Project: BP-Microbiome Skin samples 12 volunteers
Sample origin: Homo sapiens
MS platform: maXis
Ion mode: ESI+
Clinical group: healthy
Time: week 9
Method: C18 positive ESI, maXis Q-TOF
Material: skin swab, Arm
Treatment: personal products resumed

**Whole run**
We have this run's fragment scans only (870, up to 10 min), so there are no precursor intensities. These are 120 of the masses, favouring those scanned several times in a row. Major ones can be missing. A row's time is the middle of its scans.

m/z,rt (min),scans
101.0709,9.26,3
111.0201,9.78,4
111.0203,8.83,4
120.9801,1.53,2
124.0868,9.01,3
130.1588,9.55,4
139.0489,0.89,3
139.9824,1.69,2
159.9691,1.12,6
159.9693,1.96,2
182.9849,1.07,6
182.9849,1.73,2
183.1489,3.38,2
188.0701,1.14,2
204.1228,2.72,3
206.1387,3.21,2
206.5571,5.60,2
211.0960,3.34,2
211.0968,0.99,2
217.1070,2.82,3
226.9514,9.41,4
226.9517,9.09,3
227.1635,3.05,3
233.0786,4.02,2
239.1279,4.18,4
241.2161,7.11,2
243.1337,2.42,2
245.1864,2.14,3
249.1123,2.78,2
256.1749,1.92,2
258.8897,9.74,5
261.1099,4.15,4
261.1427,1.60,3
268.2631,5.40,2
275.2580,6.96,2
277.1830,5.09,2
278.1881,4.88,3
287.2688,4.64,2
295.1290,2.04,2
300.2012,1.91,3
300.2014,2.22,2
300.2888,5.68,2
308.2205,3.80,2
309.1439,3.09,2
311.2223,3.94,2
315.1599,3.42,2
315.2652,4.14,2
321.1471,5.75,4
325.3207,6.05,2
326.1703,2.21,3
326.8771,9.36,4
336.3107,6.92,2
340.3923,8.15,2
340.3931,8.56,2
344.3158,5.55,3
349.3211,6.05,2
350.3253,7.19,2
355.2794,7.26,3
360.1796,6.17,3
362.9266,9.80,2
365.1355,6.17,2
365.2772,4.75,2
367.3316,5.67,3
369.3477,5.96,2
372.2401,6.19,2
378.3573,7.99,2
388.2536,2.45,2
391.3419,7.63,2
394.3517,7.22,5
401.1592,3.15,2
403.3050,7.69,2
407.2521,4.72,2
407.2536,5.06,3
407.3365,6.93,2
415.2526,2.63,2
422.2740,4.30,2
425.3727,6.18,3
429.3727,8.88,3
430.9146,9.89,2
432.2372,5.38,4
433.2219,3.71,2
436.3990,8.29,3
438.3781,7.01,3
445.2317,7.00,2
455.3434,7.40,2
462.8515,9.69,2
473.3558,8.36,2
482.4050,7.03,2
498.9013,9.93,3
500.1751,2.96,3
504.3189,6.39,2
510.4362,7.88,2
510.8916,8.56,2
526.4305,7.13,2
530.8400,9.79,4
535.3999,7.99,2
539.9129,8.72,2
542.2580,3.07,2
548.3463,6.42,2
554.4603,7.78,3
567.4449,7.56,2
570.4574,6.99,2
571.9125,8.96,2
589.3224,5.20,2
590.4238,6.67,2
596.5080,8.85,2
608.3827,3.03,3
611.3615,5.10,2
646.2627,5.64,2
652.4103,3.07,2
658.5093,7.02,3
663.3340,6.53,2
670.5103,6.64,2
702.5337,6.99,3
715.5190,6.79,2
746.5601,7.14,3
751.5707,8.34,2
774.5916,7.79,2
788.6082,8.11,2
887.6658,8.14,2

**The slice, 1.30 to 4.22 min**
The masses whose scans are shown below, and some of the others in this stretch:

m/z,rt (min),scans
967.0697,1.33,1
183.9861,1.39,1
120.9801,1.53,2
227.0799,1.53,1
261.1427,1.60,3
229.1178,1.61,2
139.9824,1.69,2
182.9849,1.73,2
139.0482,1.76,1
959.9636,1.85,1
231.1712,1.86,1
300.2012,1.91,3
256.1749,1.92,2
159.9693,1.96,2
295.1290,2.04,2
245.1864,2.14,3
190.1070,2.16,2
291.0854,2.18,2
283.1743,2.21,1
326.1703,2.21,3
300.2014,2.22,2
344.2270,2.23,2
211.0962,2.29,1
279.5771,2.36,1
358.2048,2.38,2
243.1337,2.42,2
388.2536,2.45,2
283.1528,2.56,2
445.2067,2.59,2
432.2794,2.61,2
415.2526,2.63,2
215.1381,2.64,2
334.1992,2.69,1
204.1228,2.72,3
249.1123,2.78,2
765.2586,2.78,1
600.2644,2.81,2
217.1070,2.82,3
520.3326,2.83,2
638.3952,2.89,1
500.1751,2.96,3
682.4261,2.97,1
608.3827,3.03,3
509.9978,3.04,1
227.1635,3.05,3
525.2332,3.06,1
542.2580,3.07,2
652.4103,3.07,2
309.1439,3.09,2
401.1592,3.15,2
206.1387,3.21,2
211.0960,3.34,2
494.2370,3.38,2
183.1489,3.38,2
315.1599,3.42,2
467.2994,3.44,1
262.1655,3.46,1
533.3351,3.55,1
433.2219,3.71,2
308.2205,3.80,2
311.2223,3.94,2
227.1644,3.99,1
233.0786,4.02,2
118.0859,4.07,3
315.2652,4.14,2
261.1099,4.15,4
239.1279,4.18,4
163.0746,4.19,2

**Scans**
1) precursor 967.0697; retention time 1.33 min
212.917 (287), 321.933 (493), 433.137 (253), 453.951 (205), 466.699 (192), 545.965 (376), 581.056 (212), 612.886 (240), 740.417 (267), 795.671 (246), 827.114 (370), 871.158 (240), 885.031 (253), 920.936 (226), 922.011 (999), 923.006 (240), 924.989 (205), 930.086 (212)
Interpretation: Mass differences fit C2H7N to 922.011.

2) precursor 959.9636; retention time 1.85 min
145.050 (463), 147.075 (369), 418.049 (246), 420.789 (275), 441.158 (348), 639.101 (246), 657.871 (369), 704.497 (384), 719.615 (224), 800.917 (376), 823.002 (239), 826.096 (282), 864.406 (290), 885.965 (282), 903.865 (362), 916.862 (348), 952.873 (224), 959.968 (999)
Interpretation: Mass differences fit C2H2O3 to 885.965. By mass alone: 147.075 C5H11N2O3+.

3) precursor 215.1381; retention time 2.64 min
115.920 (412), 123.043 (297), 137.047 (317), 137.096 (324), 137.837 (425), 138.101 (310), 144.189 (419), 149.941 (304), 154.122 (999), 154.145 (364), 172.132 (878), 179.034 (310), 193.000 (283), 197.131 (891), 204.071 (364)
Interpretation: Mass differences fit HNCO to 172.132. Composition C10H19N2O3+; not identified further. This scan alone may not settle the call.

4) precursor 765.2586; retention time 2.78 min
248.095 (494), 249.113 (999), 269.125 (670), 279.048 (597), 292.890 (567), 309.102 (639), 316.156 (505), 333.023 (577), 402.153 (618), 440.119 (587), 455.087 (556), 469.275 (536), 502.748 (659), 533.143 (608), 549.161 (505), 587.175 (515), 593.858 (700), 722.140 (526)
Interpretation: [M+Na]+ of C34H46O18; probably Eleutheroside E, COc1cc(C2OCC3C(c4cc(OC)c(OC5OC(CO)C(O)C(O)C5O)c(OC)c4)OCC23)cc(OC)c1OC1OC(CO)C(O)C(O)C1O or a near isomer. This ion alone may not settle the call.

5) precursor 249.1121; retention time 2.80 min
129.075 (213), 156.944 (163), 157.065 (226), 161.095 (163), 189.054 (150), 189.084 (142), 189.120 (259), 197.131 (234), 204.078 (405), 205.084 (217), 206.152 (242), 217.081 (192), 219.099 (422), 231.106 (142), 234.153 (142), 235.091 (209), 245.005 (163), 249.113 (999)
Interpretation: Fragments: 205.084 C12H13O3+, 161.095 C11H13O+, 157.065 C11H9O+. Ion formula probably C14H17O4+.

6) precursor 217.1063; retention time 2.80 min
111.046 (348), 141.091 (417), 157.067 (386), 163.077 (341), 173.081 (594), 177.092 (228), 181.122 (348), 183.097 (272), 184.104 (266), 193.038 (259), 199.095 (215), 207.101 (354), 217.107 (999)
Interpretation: Mass differences fit H2O to 199.095. Composition C10H17O5+; not identified further. This scan alone may not settle the call.

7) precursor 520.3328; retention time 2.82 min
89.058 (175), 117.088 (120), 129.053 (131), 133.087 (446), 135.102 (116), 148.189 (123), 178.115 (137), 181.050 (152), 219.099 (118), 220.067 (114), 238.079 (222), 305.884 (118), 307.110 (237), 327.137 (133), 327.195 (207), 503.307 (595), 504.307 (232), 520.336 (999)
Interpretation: Mass differences fit NH3 to 503.307. Composition C22H50NO12+; not identified further. This scan alone may not settle the call.

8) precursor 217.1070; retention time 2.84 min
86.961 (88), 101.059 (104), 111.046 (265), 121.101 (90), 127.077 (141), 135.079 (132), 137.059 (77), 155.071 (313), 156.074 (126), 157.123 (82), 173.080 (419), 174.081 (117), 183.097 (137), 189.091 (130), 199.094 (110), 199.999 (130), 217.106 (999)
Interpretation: [M+Na]+ of C9H14N4O; a weak lead is Azimexon, CC(C)(N1CC1C#N)N1CC1C(N)=O or something close to it.

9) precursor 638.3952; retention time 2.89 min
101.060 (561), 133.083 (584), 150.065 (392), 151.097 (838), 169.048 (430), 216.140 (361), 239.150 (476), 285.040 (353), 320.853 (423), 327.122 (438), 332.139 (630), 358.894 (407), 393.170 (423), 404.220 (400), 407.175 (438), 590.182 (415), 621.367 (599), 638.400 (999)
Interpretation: Mass differences fit NH3 to 621.367.

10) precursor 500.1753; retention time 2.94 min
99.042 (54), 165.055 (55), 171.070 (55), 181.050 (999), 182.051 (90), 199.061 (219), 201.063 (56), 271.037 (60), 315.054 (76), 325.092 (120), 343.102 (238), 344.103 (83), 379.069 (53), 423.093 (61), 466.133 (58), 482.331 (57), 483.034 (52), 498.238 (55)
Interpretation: Fragment formulas: 343.102 C15H19O9+, 199.061 C9H11O5+, 181.050 C9H9O4+. C22H30NO12+; most likely C22H26O12 as [M+NH4]+. No structure assigned.
Possible structures for C22H26O12 [M+NH4]+ (probability):
- 0.37 4-Hydroxy-2-methoxyphenol 1-O-(6-O-syringoyl)glucoside, COc1cc(O)ccc1OC1OC(COC(=O)c2cc(OC)c(O)c(OC)c2)C(O)C(O)C1O
- 0.13 COc1cc(OC2OC(COC(=O)c3cc(OC)c(O)c(OC)c3)C(O)C(O)C2O)ccc1O
- 0.10 COc1ccc(OC2OC(COC(=O)c3cc(OC)c(O)c(OC)c3)C(O)C(O)C2O)c(O)c1
- 0.40 none of these

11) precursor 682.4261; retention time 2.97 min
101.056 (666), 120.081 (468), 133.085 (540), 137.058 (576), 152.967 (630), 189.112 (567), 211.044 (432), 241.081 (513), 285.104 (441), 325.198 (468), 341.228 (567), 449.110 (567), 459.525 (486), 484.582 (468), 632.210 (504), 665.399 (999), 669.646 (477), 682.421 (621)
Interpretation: Mass differences fit NH3 to 665.399. By mass alone: 120.081 C8H10N+.

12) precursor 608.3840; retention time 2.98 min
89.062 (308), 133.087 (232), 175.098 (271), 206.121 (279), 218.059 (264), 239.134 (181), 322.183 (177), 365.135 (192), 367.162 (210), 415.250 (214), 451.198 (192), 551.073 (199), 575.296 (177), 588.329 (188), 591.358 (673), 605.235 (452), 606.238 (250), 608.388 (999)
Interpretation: Mass differences fit NH3 to 591.358. Composition C26H58NO14+; not identified further. This scan alone may not settle the call.

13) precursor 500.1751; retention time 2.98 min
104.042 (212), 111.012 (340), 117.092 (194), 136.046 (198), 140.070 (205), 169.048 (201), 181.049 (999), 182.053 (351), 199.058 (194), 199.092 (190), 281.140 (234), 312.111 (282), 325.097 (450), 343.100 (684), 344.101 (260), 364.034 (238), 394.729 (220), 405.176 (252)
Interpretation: Composition C22H30NO12+; not identified further. This scan alone may not settle the call.

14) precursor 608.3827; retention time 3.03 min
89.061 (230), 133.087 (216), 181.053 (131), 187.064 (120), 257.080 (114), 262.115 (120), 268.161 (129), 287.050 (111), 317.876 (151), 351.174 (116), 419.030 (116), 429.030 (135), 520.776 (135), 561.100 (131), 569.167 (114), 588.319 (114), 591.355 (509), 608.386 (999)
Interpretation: Mass differences fit NH3 to 591.355. Ion formula probably C26H58NO14+. This scan alone may not settle the call.

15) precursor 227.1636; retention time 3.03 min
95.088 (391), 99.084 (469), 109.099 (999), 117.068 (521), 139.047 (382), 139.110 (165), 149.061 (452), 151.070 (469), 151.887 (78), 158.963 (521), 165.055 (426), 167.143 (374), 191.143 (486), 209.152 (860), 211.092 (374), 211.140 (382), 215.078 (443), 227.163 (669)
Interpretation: Mass differences fit H2O to 209.152, 2 H2O to 191.143, C2H4O2 to 167.143. Fragments: 209.152 C13H21O2+, 191.143 C13H19O+, 167.143 C11H19O+, 117.068 C9H9+. Ion formula probably C13H23O3+. Some main peaks are unassigned, so the spectrum may be mixed.

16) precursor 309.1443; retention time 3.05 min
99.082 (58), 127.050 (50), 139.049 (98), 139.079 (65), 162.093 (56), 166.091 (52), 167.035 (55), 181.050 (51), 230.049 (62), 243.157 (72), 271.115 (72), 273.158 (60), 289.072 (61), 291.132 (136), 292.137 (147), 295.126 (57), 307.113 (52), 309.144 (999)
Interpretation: Mass differences fit H2O to 291.132. Ion formula probably C15H21N2O5+. This scan alone may not settle the call.

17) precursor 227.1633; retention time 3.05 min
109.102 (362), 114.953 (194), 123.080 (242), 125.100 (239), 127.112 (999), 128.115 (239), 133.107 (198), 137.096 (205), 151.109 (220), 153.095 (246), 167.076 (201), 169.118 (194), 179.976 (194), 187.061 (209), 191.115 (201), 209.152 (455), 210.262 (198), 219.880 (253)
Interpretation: Mass differences fit H2O to 209.152. Ion formula probably C13H23O3+. Some main peaks are unassigned, so the spectrum may be mixed.

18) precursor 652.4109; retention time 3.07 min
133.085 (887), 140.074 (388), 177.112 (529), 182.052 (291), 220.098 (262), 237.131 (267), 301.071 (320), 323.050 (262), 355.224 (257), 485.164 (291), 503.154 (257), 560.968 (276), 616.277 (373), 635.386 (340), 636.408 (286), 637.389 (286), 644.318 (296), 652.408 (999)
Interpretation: Mass differences fit NH3 to 635.386. Assigned ions: 635.386 C28H59O15+, 177.112 C8H17O4+, 133.085 C6H13O3+. Ion formula probably C28H62NO15+.

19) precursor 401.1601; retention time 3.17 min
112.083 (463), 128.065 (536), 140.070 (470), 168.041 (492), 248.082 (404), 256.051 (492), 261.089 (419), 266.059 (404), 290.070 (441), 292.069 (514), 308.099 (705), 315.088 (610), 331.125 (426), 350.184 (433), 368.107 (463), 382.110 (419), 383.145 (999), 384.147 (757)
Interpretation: Ion formula probably C22H25O7+. This scan alone may not settle the call. Some main peaks are unassigned, so the spectrum may be mixed.

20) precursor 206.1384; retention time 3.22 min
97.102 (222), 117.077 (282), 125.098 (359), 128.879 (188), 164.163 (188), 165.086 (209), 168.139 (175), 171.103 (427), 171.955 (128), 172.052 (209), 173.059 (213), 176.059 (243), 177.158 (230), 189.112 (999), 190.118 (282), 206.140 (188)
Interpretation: Mass differences fit NH3 to 189.112. Fragment formulas: 189.112 C9H17O4+, 171.103 C9H15O3+, 97.102 C7H13+. Ion formula probably C9H20NO4+.

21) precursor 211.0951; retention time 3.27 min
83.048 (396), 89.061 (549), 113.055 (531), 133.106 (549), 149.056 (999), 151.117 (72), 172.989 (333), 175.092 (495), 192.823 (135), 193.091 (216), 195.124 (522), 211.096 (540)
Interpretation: Composition C11H15O4+; not identified further. This scan alone may not settle the call. Some main peaks are unassigned, so the spectrum may be mixed.

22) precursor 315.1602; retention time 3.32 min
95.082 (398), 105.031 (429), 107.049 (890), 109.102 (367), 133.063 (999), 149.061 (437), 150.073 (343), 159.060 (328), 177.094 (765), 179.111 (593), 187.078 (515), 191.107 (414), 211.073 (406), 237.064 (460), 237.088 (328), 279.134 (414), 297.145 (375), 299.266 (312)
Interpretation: Fragment formulas: 133.063 C9H9O+, 107.049 C7H7O+. C19H23O4+; most likely C19H22O4 as [M+H]+. No structure assigned. Some main peaks are unassigned, so the spectrum may be mixed.

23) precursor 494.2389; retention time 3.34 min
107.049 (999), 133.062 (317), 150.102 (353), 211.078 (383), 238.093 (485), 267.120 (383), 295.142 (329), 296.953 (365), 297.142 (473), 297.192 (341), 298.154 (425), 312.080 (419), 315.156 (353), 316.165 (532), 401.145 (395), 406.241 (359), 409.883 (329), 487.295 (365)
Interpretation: Composition C25H36NO9+; not identified further. This scan alone may not settle the call.

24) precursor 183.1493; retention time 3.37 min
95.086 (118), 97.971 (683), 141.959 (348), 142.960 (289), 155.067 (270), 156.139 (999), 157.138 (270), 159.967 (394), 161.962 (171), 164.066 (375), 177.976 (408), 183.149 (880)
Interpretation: Mass differences fit HCN to 156.139. Ion formula probably C10H19N2O+. Some main peaks are unassigned, so the spectrum may be mixed.

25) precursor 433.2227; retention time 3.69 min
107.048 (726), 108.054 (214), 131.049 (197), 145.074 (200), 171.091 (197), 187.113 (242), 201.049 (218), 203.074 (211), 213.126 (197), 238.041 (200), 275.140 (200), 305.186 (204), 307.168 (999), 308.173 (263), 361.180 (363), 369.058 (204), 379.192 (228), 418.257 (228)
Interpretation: Mass differences fit 3 H2O to 379.192. Ion formula probably C24H33O7+. This scan alone may not settle the call. Some main peaks are unassigned, so the spectrum may be mixed.

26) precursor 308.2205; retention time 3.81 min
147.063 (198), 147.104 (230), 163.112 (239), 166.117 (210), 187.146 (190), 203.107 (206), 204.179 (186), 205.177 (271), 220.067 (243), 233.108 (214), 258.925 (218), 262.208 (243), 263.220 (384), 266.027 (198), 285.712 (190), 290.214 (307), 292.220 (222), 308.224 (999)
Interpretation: Ion formula probably C18H30NO3+. This scan alone may not settle the call. Some main peaks are unassigned, so the spectrum may be mixed.

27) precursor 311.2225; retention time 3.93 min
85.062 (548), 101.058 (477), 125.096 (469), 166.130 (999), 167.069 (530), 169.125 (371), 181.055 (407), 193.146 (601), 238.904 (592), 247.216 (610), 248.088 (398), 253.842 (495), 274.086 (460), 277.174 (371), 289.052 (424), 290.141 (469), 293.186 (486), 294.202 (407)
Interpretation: Ion formula probably C18H31O4+. This scan alone may not settle the call. Some main peaks are unassigned, so the spectrum may be mixed.

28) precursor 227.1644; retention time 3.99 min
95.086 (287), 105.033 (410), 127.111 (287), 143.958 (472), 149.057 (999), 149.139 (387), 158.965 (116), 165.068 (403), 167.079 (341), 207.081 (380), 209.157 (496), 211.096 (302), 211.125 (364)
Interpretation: Ion formula probably C13H23O3+. This ion alone may not settle the call. Some main peaks are unassigned, so the spectrum may be mixed.

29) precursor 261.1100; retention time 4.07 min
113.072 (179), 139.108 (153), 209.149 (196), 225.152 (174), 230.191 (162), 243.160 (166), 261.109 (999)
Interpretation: Ion formula probably C13H18NaO4+. This scan alone may not settle the call.

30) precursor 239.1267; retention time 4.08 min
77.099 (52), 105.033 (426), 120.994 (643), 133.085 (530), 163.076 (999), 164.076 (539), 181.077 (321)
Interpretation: C13H19O4+; most likely C13H18O4 as [M+H]+. No structure assigned. Likely class: Benzene and substituted derivatives. This scan alone may not settle the call.
Possible structures for C13H18O4 [M+H]+ (probability):
- 0.17 1-(2-hydroxypropoxy)propan-2-yl benzoate, CC(O)COCC(C)OC(=O)c1ccccc1
- 0.08 1-(1-hydroxypropan-2-yloxy)propan-2-yl benzoate, CC(CO)OCC(C)OC(=O)c1ccccc1
- 0.08 2-(2-hydroxypropoxy)propyl benzoate, CC(O)COC(C)COC(=O)c1ccccc1
- 0.05 3-(3-hydroxypropoxy)propyl benzoate, O=C(OCCCOCCCO)c1ccccc1
- 0.04 2-(1-hydroxypropan-2-yloxy)propyl benzoate, CC(CO)OC(C)COC(=O)c1ccccc1
- 0.58 none of these

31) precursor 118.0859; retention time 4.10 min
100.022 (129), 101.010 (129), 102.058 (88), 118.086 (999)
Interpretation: Ion formula probably C5H12NO2+. This scan alone may not settle the call.

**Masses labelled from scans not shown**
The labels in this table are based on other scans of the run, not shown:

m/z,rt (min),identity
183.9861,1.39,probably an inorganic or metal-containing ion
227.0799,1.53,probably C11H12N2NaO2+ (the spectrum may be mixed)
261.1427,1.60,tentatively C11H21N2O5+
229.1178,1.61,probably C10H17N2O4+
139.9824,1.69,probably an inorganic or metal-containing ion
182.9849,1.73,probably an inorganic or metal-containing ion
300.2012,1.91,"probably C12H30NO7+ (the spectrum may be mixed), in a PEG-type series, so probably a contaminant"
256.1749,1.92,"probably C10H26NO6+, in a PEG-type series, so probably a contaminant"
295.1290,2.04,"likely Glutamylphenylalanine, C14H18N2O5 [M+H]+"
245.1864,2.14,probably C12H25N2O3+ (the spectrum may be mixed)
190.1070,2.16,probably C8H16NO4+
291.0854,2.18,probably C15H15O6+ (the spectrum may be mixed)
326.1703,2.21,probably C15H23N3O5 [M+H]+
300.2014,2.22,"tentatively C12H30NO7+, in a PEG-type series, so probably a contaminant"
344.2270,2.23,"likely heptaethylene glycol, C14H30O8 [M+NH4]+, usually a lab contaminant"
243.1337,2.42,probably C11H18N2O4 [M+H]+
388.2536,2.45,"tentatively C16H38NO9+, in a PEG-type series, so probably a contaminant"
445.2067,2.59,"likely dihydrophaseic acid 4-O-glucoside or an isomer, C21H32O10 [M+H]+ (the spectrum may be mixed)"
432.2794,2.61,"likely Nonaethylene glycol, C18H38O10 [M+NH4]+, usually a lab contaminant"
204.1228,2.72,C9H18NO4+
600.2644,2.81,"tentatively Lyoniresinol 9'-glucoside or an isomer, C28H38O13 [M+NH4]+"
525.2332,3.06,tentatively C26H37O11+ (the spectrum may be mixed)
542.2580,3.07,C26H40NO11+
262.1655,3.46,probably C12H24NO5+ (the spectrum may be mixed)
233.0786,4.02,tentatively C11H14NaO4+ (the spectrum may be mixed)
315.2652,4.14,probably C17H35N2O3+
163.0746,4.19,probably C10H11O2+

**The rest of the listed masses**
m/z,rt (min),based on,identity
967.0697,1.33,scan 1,unassigned
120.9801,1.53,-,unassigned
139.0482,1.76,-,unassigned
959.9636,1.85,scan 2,unassigned
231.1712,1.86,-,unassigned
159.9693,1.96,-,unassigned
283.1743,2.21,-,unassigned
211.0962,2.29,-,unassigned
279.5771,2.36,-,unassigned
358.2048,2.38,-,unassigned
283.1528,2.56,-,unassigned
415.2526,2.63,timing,"probably [M+H]+ of the molecule that gives 432.2794 (likely Nonaethylene glycol), usually a lab contaminant"
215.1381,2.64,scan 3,probably C10H19N2O3+
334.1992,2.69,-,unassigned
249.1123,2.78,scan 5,tentatively C14H17O4+
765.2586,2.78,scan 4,"likely Eleutheroside E or an isomer, C34H46O18 [M+Na]+"
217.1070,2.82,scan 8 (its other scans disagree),"tentatively Azimexon or an isomer, C9H14N4O [M+Na]+"
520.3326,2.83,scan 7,"probably C22H50NO12+, in a PEG-type series, so probably a contaminant"
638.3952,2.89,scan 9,unassigned
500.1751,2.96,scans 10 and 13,probably C22H26O12 [M+NH4]+
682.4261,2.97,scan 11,unassigned
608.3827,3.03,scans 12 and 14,"probably C26H58NO14+, in a PEG-type series, so probably a contaminant"
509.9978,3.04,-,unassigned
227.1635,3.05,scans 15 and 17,tentatively C13H23O3+ (the spectrum may be mixed)
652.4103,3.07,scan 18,"tentatively C28H62NO15+, in a PEG-type series, so probably a contaminant"
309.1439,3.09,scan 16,tentatively C15H21N2O5+
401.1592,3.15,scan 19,tentatively C22H25O7+ (the spectrum may be mixed)
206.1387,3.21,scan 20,tentatively C9H20NO4+
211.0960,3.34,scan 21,probably C11H15O4+ (the spectrum may be mixed)
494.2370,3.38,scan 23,probably C25H36NO9+
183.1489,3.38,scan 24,tentatively C10H19N2O+ (the spectrum may be mixed)
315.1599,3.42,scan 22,probably C19H22O4 [M+H]+ (the spectrum may be mixed)
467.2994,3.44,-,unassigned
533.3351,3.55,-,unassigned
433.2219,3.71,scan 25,tentatively C24H33O7+ (the spectrum may be mixed)
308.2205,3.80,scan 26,tentatively C18H30NO3+ (the spectrum may be mixed)
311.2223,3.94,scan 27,tentatively C18H31O4+ (the spectrum may be mixed)
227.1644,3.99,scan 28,tentatively C13H23O3+ (the spectrum may be mixed)
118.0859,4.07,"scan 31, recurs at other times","tentatively C5H12NO2+ (perhaps background, or a peak's tail)"
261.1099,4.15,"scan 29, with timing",probably [M+Na]+ of the molecule that gives 239.1279 (C13H18O4)
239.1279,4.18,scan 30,probably C13H18O4 [M+H]+

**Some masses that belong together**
- At 2.61 min, 2 masses probably come from one molecule, likely Nonaethylene glycol (C18H38O10), usually a lab contaminant: 432.2794 [M+NH4]+ and 415.2526 [M+H]+.
- At 4.18 min, 2 masses probably come from one molecule, C13H18O4: 239.1279 [M+H]+ and 261.1099 [M+Na]+.